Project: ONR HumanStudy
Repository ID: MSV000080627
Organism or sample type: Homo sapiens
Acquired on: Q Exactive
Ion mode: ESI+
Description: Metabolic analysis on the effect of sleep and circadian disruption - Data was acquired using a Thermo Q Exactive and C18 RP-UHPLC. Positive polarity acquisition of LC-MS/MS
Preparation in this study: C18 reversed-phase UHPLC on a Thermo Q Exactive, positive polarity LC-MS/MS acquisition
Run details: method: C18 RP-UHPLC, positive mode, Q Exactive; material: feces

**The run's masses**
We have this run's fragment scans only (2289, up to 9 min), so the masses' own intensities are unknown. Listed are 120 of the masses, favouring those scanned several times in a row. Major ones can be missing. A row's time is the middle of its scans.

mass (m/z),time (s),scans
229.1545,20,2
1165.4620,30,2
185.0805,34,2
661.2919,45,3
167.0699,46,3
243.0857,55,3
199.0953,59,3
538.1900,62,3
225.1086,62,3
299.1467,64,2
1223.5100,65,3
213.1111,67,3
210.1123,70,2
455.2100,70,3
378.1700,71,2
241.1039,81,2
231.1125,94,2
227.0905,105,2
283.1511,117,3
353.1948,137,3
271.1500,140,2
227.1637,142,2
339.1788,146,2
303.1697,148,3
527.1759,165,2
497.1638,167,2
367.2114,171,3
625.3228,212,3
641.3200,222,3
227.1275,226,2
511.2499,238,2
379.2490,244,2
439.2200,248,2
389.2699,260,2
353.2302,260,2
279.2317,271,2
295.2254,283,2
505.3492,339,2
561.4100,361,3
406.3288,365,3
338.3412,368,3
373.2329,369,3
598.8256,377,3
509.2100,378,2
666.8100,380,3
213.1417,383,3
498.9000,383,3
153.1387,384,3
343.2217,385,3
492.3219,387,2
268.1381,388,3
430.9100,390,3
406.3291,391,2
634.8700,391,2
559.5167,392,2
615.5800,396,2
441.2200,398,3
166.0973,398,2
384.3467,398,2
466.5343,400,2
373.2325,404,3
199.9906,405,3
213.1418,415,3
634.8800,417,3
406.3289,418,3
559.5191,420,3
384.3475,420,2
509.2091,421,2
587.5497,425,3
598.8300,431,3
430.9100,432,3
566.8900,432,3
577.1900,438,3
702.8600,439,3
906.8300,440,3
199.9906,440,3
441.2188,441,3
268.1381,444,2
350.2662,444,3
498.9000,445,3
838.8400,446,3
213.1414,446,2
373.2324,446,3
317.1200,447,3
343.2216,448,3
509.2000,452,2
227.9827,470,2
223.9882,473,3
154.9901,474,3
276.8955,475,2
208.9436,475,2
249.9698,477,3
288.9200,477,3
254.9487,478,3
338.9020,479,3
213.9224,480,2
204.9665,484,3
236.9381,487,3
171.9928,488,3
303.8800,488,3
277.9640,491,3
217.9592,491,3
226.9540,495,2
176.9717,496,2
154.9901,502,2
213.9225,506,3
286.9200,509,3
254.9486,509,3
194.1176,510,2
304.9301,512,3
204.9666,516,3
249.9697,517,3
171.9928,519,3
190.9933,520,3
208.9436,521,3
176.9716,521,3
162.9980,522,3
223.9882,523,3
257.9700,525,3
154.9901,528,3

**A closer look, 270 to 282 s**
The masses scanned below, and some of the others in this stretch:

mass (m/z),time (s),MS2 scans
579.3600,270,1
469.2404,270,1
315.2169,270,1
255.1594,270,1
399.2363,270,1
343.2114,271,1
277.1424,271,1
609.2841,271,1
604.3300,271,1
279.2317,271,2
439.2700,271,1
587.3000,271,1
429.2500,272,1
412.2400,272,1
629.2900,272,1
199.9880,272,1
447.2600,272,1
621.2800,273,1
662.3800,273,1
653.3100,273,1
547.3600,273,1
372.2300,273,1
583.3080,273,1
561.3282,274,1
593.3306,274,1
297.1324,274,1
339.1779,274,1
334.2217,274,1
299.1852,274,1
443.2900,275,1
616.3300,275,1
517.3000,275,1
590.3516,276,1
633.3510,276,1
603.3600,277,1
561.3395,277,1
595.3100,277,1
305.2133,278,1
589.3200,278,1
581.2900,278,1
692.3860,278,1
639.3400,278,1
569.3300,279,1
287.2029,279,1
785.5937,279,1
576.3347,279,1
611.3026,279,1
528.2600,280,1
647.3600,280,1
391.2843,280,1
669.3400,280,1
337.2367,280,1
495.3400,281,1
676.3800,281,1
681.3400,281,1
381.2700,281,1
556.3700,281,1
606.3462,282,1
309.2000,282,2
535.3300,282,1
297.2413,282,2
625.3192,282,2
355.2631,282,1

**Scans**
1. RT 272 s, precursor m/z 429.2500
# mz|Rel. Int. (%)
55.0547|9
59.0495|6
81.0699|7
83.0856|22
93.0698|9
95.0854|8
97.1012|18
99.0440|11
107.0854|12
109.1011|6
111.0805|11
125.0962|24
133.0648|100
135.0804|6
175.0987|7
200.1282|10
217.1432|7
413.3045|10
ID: Small ions: 109.1011 C8H13+, 107.0854 C8H11+, 97.1012 C7H13+, 95.0854 C7H11+, 93.0698 C7H9+, 83.0856 C6H11+, 81.0699 C6H9+, 59.0495 C3H7O+, 55.0547 C4H7+.

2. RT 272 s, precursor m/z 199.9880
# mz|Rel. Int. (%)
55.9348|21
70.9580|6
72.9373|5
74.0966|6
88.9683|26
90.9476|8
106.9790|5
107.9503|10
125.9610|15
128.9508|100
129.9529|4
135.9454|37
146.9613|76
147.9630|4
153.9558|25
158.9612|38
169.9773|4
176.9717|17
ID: Likely inorganic or metal-containing ion.

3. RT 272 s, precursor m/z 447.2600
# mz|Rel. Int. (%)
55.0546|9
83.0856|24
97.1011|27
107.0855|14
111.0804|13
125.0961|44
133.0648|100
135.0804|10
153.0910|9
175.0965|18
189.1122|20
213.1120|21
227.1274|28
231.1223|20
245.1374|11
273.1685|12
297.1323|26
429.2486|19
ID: C22H39O9+; most likely C22H38O9 as [M+H]+. No structure assigned. Another ion of the same compound would help confirm this.
Annotated peaks:
429.2486: C22H37O8+ (loss of H2O)
273.1685: C14H25O5+ (loss of C8H14O4)
245.1374: C12H21O5+
231.1223: C11H19O5+
227.1274: C12H19O4+
213.1120: C11H17O4+
189.1122: C9H17O4+
175.0965: C8H15O4+
153.0910: C9H13O2+
135.0804: C9H11O+
133.0648: C9H9O+
111.0804: C7H11O+
107.0855: C8H11+
97.1011: C7H13+
83.0856: C6H11+
55.0546: C4H7+

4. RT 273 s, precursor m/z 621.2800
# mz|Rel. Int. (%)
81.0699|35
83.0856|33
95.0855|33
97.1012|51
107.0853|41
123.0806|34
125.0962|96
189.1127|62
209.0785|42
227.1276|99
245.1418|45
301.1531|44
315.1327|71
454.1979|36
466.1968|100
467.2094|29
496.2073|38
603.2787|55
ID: Small ions: 107.0853 C8H11+, 97.1012 C7H13+, 95.0855 C7H11+, 83.0856 C6H11+, 81.0699 C6H9+.

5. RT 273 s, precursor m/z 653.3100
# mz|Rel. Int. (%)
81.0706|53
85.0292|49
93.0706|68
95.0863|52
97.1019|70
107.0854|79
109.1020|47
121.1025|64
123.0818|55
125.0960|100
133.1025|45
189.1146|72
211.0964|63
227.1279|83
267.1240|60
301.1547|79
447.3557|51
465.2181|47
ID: Small ions: 109.1020 C8H13+, 107.0854 C8H11+, 97.1019 C7H13+, 95.0863 C7H11+, 93.0706 C7H9+, 85.0292 C4H5O2+, 81.0706 C6H9+.

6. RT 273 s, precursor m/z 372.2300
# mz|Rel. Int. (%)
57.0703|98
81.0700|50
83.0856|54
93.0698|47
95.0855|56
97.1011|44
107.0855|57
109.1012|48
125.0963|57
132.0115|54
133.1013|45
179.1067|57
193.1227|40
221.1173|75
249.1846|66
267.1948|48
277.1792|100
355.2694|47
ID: Small ions: 133.1013 C10H13+, 109.1012 C8H13+, 107.0855 C8H11+, 97.1011 C7H13+, 95.0855 C7H11+, 93.0698 C7H9+, 83.0856 C6H11+, 81.0700 C6H9+, 57.0703 C4H9+.

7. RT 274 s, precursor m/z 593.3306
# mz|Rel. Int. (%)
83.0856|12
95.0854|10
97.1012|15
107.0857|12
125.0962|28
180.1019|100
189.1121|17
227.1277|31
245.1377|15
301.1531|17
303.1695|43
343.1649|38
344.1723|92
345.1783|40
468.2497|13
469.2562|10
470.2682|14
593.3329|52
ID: C33H45N4O6+; most likely C33H44N4O6 as [M+H]+. No structure assigned. Class: Tetrapyrroles and derivatives.
Chance of each structure for C33H44N4O6 [M+H]+:
Urobilinogen, CCC1=C(C)C(Cc2[nH]c(Cc3[nH]c(CC4NC(=O)C(C)=C4CC)c(C)c3CCC(=O)O)c(CCC(=O)O)c2C)NC1=O: 47%
CCC1=C(C)C(Cc2[nH]c(Cc3[nH]c(C=C4NC(=O)C(C)C4CC)c(C)c3CCC(=O)O)c(CCC(=O)O)c2C)NC1=O: 3%
CCC1=C(C)C(Cc2[nH]c(Cc3[nH]c(CC4NC(=O)C(CC)=C4C)c(C)c3CCC(=O)O)c(CCC(=O)O)c2C)NC1=O: 3%
other: 47%
Annotated peaks:
593.3329: precursor
470.2682: C31H36NO3+ (loss of C2H9N3O3)
469.2562: C28H37O6+ (loss of C5H8N4)
468.2497: C26H34N3O5+ (loss of C7H11NO)
344.1723: C19H24N2O4+•
343.1649: C19H23N2O4+
303.1695: C17H23N2O3+
301.1531: C17H21N2O3+
245.1377: C12H21O5+
189.1121: C9H17O4+
180.1019: C10H14NO2+
107.0857: C8H11+
97.1012: C7H13+
95.0854: C7H11+
83.0856: C6H11+

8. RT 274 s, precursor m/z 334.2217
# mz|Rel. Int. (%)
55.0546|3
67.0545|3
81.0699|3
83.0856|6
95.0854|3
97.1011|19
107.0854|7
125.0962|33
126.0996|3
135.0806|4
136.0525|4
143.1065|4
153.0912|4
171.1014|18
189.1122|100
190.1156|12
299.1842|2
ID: C16H32NO6+; most likely C16H28O6 as [M+NH4]+. No structure assigned.
Chance of each structure for C16H28O6 [M+NH4]+:
9-(hexanoyloxymethoxy)-9-oxononanoic acid, CCCCCC(=O)OCOC(=O)CCCCCCCC(=O)O: 29%
other: 71%
Annotated peaks:
189.1122: C9H17O4+ (loss of C7H15NO2)
171.1014: C9H15O3+ (loss of C7H17NO3)
107.0854: C8H11+
97.1011: C7H13+
83.0856: C6H11+

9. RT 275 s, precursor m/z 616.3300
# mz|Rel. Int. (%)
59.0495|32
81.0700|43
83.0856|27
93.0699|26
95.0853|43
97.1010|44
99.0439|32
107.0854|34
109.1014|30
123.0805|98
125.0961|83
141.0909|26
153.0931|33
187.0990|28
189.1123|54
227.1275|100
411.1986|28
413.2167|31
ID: Small ions: 109.1014 C8H13+, 107.0854 C8H11+, 97.1010 C7H13+, 95.0853 C7H11+, 93.0699 C7H9+, 83.0856 C6H11+, 81.0700 C6H9+, 59.0495 C3H7O+. Candidate ion formulas, none certain: C30H50NO12+ 0.15.

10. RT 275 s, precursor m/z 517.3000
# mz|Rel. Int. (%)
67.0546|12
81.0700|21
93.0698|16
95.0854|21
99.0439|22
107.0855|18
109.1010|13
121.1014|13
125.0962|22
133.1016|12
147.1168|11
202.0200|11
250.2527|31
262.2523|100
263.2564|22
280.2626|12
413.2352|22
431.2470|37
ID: Small ions: 147.1168 C11H15+, 133.1016 C10H13+, 121.1014 C9H13+, 109.1010 C8H13+, 107.0855 C8H11+, 95.0854 C7H11+, 93.0698 C7H9+, 81.0700 C6H9+, 67.0546 C5H7+.

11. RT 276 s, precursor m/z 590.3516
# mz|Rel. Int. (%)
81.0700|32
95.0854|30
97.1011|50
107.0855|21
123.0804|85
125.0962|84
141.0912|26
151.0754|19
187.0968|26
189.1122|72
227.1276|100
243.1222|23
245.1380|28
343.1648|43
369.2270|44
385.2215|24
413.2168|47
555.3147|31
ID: Tentative composition C29H52NO11+.
Annotated peaks:
555.3147: C29H47O10+ (loss of H2O + NH3)
413.2168: C21H33O8+ (loss of C8H19NO3)
385.2215: C20H33O7+
369.2270: C20H33O6+
245.1380: C12H21O5+
243.1222: C12H19O5+
227.1276: C12H19O4+
189.1122: C9H17O4+
187.0968: C9H15O4+
151.0754: C9H11O2+
141.0912: C8H13O2+
107.0855: C8H11+
97.1011: C7H13+
95.0854: C7H11+
81.0700: C6H9+

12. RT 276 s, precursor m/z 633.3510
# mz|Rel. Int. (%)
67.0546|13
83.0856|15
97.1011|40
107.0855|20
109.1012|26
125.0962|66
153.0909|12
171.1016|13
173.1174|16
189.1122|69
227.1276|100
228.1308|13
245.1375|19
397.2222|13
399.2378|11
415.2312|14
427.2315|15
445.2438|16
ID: Small ions: 109.1012 C8H13+, 107.0855 C8H11+, 97.1011 C7H13+, 83.0856 C6H11+, 67.0546 C5H7+. Candidate ion formulas, none certain: C31H53O13+ 0.09.

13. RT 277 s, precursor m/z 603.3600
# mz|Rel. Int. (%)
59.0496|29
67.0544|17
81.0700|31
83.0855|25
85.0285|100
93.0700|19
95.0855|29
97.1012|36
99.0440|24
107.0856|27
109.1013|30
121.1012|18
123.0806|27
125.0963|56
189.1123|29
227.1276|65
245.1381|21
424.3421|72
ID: Small ions: 121.1012 C9H13+, 109.1013 C8H13+, 107.0856 C8H11+, 97.1012 C7H13+, 95.0855 C7H11+, 93.0700 C7H9+, 85.0285 C4H5O2+, 83.0855 C6H11+, 81.0700 C6H9+, 67.0544 C5H7+, 59.0496 C3H7O+.

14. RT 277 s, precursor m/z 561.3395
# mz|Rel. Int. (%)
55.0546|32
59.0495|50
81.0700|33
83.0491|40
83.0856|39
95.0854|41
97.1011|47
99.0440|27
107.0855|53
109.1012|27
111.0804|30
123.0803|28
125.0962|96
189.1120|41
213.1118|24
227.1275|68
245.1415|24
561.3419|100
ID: Small ions: 109.1012 C8H13+, 107.0855 C8H11+, 97.1011 C7H13+, 95.0854 C7H11+, 83.0856 C6H11+, 81.0700 C6H9+, 59.0495 C3H7O+, 55.0546 C4H7+. Candidate ion formulas, none certain: C32H49O8+ 0.17.

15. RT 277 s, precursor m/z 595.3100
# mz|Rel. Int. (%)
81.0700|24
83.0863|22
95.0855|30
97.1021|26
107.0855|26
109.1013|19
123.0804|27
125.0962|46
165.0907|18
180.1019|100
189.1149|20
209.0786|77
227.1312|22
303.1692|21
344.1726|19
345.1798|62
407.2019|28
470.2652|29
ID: C29H48NaO11+; most likely C29H48O11 as [M+Na]+. No structure assigned. Another ion of the same compound would help confirm this.
Annotated peaks:
407.2019: C20H32NaO7+ (loss of C9H16O4)
209.0786: C9H14NaO4+
165.0907: C10H13O2+
109.1013: C8H13+
107.0855: C8H11+
97.1021: C7H13+
95.0855: C7H11+
83.0863: C6H11+
81.0700: C6H9+

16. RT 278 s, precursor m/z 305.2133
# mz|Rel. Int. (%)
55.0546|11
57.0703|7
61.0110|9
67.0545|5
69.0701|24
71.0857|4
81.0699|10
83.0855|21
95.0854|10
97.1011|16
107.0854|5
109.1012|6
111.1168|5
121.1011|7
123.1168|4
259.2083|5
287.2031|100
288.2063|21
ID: C16H33O3S+; most likely C16H32O3S as [M+H]+. No structure assigned.
Annotated peaks:
287.2031: C16H31O2S+ (loss of H2O)
259.2083: C15H31OS+ (loss of CH2O2)
123.1168: C9H15+
121.1011: C9H13+
111.1168: C8H15+ (loss of C8H18O3S)
109.1012: C8H13+
107.0854: C8H11+
97.1011: C7H13+
95.0854: C7H11+
83.0855: C6H11+
81.0699: C6H9+
71.0857: C5H11+
69.0701: C5H9+
67.0545: C5H7+
61.0110: C2H5S+
57.0703: C4H9+
55.0546: C4H7+

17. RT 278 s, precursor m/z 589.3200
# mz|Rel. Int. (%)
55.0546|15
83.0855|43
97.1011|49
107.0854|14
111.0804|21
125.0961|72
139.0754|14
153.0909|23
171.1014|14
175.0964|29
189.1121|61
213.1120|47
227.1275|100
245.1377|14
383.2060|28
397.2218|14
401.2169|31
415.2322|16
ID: Tentative composition C29H49O12+.
Annotated peaks:
415.2322: C21H35O8+ (loss of C8H14O4)
401.2169: C20H33O8+ (loss of C9H16O4)
397.2218: C21H33O7+ (loss of C8H16O5)
383.2060: C20H31O7+
245.1377: C12H21O5+
227.1275: C12H19O4+
213.1120: C11H17O4+
189.1121: C9H17O4+
175.0964: C8H15O4+
171.1014: C9H15O3+
153.0909: C9H13O2+
139.0754: C8H11O2+
111.0804: C7H11O+
107.0854: C8H11+
97.1011: C7H13+
83.0855: C6H11+
55.0546: C4H7+

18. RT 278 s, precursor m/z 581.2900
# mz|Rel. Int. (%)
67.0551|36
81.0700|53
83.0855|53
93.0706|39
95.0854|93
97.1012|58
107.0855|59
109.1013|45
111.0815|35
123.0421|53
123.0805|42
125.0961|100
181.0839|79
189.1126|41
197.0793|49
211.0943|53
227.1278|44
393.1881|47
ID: Small ions: 109.1013 C8H13+, 107.0855 C8H11+, 97.1012 C7H13+, 95.0854 C7H11+, 93.0706 C7H9+, 83.0855 C6H11+, 81.0700 C6H9+, 67.0551 C5H7+.

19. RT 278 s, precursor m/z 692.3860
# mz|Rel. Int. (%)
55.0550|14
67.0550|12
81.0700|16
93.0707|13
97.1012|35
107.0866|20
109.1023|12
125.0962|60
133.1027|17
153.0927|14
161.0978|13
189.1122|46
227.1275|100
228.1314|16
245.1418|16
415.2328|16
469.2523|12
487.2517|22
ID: C33H58NO14+; most likely C33H54O14 as [M+NH4]+. No structure assigned. A better scan would help confirm this.
Annotated peaks:
487.2517: C24H39O10+
415.2328: C21H35O8+
245.1418: C15H19NO2+•
227.1275: C12H19O4+
189.1122: C9H17O4+
97.1012: C7H13+
93.0707: C7H9+
81.0700: C6H9+
67.0550: C5H7+
55.0550: C4H7+

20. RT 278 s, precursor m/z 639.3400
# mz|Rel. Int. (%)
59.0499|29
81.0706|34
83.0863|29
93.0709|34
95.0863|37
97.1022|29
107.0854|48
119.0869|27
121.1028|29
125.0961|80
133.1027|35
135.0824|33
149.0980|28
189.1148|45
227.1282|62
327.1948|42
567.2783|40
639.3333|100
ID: Small ions: 107.0854 C8H11+, 97.1022 C7H13+, 95.0863 C7H11+, 93.0709 C7H9+, 83.0863 C6H11+, 81.0706 C6H9+, 59.0499 C3H7O+.

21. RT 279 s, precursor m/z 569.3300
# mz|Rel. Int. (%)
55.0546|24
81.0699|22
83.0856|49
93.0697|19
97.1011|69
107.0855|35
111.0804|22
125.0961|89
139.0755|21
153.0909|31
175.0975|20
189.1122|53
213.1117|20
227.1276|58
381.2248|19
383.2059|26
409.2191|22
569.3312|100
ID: Tentative composition C28H50NaO10+.
Annotated peaks:
569.3312: precursor
409.2191: C20H34NaO7+ (loss of C8H16O3)
227.1276: C12H19O4+
213.1117: C11H17O4+
189.1122: C9H17O4+
175.0975: C8H15O4+
153.0909: C9H13O2+
139.0755: C8H11O2+
111.0804: C7H11O+
107.0855: C8H11+
97.1011: C7H13+
93.0697: C7H9+
83.0856: C6H11+
81.0699: C6H9+
55.0546: C4H7+

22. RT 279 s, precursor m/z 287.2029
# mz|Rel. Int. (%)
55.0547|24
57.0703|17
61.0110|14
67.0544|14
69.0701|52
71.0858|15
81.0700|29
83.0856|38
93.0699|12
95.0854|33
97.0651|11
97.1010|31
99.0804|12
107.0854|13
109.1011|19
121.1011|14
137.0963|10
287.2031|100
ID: Appears at about the same time as scan 16, and together they fit one molecule, C16H32O3S, as [M+H]+ there and [M+H-H2O]+ here. Without that clue: Small ions: 109.1011 C8H13+, 97.1010 C7H13+, 97.0651 C6H9O+, 95.0854 C7H11+, 83.0856 C6H11+, 81.0700 C6H9+, 71.0858 C5H11+, 69.0701 C5H9+, 67.0544 C5H7+, 57.0703 C4H9+, 55.0547 C4H7+.

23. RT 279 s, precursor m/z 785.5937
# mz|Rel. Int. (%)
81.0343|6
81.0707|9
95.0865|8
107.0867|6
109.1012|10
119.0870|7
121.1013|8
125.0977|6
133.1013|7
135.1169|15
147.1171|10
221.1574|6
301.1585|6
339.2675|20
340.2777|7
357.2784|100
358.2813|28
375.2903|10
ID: Composition C48H81O8+; not identified further.
Chance of each structure for C24H40O4 [2M+H]+:
Deoxycholic acid, CC(CCC(=O)O)C1CCC2C3CCC4CC(O)CCC4(C)C3CC(O)C12C: 20%
CC(CCC(=O)O)C1CCC2C3CCC4CC(O)CCC4(C)C3C(O)CC12C: 9%
Hyodeoxycholic acid, CC(CCC(=O)O)C1CCC2C3CC(O)C4CC(O)CCC4(C)C3CCC12C: 8%
ChenoDeoxyCholic acid, CC(CCC(=O)O)C1CCC2C3C(O)CC4CC(O)CCC4(C)C3CCC12C: 8%
Isodeoxycholic acid, CC(CCC(=O)O)C1CCC2C3C(O)CC4CCCCC4(C)C3CC(O)C12C: 4%
other: 51%
Annotated peaks:
375.2903: C24H39O3+
357.2784: C24H37O2+
339.2675: C24H35O+
301.1585: C22H21O+
147.1171: C11H15+
135.1169: C10H15+
133.1013: C10H13+
121.1013: C9H13+
109.1012: C8H13+
95.0865: C7H11+
81.0707: C6H9+
81.0343: C5H5O+

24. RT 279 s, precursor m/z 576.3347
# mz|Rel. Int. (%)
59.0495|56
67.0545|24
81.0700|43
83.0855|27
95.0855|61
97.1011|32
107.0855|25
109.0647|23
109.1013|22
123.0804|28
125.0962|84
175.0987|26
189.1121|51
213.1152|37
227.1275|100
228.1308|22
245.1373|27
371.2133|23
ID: Small ions: 109.1013 C8H13+, 107.0855 C8H11+, 97.1011 C7H13+, 95.0855 C7H11+, 83.0855 C6H11+, 81.0700 C6H9+, 67.0545 C5H7+, 59.0495 C3H7O+. Candidate ion formulas, none certain: C32H50NO6S+ 0.10.

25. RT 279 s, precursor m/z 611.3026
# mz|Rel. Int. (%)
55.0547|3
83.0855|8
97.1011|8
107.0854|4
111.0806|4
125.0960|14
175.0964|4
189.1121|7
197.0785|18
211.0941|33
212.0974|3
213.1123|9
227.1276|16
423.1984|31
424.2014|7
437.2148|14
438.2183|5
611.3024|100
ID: Tentative composition C29H48NaO12+.
Annotated peaks:
611.3024: precursor
227.1276: C12H19O4+
213.1123: C11H17O4+
211.0941: C9H16NaO4+
197.0785: C8H14NaO4+
189.1121: C9H17O4+
175.0964: C8H15O4+
111.0806: C7H11O+
107.0854: C8H11+
97.1011: C7H13+
83.0855: C6H11+
55.0547: C4H7+

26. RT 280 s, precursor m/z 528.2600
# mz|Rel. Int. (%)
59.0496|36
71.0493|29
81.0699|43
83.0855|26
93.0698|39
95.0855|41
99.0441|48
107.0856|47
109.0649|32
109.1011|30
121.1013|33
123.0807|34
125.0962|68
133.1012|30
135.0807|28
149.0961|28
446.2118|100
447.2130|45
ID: Small ions: 135.0807 C9H11O+, 133.1012 C10H13+, 121.1013 C9H13+, 109.1011 C8H13+, 107.0856 C8H11+, 95.0855 C7H11+, 93.0698 C7H9+, 83.0855 C6H11+, 81.0699 C6H9+, 59.0496 C3H7O+.

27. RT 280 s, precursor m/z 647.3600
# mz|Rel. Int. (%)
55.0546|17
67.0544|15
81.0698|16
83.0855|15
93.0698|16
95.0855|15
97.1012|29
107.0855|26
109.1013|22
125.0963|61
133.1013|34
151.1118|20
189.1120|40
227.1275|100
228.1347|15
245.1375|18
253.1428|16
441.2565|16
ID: Tentative composition C32H55O13+. Another ion of the same compound would help confirm this.
Annotated peaks:
253.1428: C14H21O4+
245.1375: C12H21O5+
227.1275: C12H19O4+
189.1120: C9H17O4+
151.1118: C10H15O+
133.1013: C10H13+
109.1013: C8H13+
107.0855: C8H11+
97.1012: C7H13+
95.0855: C7H11+
93.0698: C7H9+
83.0855: C6H11+
81.0698: C6H9+
67.0544: C5H7+
55.0546: C4H7+

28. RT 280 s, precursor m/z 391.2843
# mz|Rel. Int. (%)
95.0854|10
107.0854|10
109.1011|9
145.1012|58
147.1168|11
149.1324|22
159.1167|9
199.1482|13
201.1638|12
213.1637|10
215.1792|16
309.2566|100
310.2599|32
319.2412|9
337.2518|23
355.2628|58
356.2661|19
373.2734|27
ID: 12-Ketolithocholic acid, C24H38O4, [M+H]+, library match (level 2). SMILES CC(CCC(=O)O)C1CCC2C3CCC4CC(O)CCC4(C)C3CC(=O)C12C.
Annotated peaks:
373.2734: C24H37O3+ (loss of H2O)
355.2628: C24H35O2+ (loss of 2 H2O)
337.2518: C24H33O+ (loss of 3 H2O)
319.2412: C24H31+
309.2566: C23H33+
215.1792: C16H23+ (loss of C8H16O4)
213.1637: C16H21+ (loss of C8H18O4)
201.1638: C15H21+ (loss of C9H18O4)
199.1482: C15H19+ (loss of C9H20O4)
159.1167: C12H15+
149.1324: C11H17+
147.1168: C11H15+
145.1012: C11H13+
109.1011: C8H13+
107.0854: C8H11+
95.0854: C7H11+

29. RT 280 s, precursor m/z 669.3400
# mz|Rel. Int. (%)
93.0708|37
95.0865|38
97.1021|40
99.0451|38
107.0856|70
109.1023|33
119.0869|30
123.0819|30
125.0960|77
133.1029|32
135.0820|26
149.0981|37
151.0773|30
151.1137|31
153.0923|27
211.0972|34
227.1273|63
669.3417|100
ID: Small ions: 107.0856 C8H11+, 99.0451 C5H7O2+, 97.1021 C7H13+, 95.0865 C7H11+, 93.0708 C7H9+.

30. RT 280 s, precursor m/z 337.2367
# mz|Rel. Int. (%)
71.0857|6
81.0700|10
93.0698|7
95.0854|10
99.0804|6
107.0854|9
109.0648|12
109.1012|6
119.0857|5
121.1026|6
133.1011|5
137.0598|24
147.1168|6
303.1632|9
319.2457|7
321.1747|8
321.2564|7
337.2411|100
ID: Small ions: 147.1168 C11H15+, 133.1011 C10H13+, 119.0857 C9H11+, 109.1012 C8H13+, 107.0854 C8H11+, 95.0854 C7H11+, 93.0698 C7H9+, 81.0700 C6H9+, 71.0857 C5H11+. Candidate ion formulas, none certain: C20H33O4+ 0.22. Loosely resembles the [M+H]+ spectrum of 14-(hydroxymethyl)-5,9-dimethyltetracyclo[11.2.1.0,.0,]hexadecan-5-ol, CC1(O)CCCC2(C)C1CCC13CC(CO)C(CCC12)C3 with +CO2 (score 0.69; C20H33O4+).

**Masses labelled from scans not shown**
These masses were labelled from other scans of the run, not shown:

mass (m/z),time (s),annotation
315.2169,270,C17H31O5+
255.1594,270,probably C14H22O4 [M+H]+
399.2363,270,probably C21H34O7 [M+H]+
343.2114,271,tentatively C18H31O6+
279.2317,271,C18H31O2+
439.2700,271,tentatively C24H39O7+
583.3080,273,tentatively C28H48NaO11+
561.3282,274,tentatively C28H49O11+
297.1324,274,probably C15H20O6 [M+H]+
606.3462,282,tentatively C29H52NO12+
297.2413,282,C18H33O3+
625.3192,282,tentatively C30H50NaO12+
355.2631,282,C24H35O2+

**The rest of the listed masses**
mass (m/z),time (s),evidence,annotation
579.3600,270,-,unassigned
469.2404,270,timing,probably [M+Na]+ of the molecule that gives 447.2600 (C22H38O9)
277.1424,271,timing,probably [M+Na]+ of the molecule that gives 255.1594 (C14H22O4)
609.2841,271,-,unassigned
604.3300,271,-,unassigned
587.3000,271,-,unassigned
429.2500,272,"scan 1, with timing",probably [M+H-H2O]+ of the molecule that gives 447.2600 (C22H38O9)
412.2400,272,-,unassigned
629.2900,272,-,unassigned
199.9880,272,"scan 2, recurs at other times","probably an inorganic or metal-containing ion (perhaps background, or a peak's tail)"
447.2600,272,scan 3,probably C22H38O9 [M+H]+
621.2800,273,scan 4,unassigned
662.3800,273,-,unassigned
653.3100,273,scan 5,unassigned
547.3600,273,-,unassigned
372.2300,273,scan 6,unassigned
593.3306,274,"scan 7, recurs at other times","probably C33H44N4O6 [M+H]+ (perhaps background, or a peak's tail)"
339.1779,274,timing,probably [M+Na]+ of the molecule that gives 334.2217 (C16H28O6)
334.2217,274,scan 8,probably C16H28O6 [M+NH4]+
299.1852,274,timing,probably [M+H-H2O]+ of the molecule that gives 334.2217 (C16H28O6)
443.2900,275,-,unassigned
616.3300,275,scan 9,unassigned
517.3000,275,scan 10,unassigned
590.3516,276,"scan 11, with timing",probably [M+NH4]+ of the molecule that gives 595.3100 (C29H48O11)
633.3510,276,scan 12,unassigned
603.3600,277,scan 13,unassigned
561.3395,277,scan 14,unassigned
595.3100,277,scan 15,probably C29H48O11 [M+Na]+
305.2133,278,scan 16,probably C16H32O3S [M+H]+
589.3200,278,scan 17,tentatively C29H49O12+
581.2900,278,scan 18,unassigned
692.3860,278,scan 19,probably C33H54O14 [M+NH4]+
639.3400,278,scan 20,unassigned
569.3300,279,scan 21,tentatively C28H50NaO10+
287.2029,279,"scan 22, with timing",probably [M+H-H2O]+ of the molecule that gives 305.2133 (C16H32O3S)
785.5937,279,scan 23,C48H81O8+
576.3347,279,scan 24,unassigned
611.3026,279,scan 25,tentatively C29H48NaO12+
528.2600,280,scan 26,unassigned
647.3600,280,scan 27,tentatively C32H55O13+
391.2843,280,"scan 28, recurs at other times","putatively 12-Ketolithocholic acid, C24H38O4 [M+H]+ (perhaps background, or a peak's tail)"
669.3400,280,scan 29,unassigned
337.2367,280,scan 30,unassigned
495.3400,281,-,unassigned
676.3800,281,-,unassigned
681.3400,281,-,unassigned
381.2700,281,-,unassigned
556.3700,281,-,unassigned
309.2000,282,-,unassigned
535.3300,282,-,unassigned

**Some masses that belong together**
- At 270 s, 2 masses probably come from one molecule, C14H22O4: 255.1594 [M+H]+ and 277.1424 [M+Na]+.
- At 272 s, 3 masses probably come from one molecule, C22H38O9: 447.2600 [M+H]+, 469.2404 [M+Na]+ and 429.2500 [M+H-H2O]+.
- At 274 s, 3 masses probably come from one molecule, C16H28O6: 334.2217 [M+NH4]+, 339.1779 [M+Na]+ and 299.1852 [M+H-H2O]+.
- At 277 s, 2 masses probably come from one molecule, C29H48O11: 595.3100 [M+Na]+ and 590.3516 [M+NH4]+.
- At 278 s, 2 masses probably come from one molecule, C16H32O3S: 305.2133 [M+H]+ and 287.2029 [M+H-H2O]+.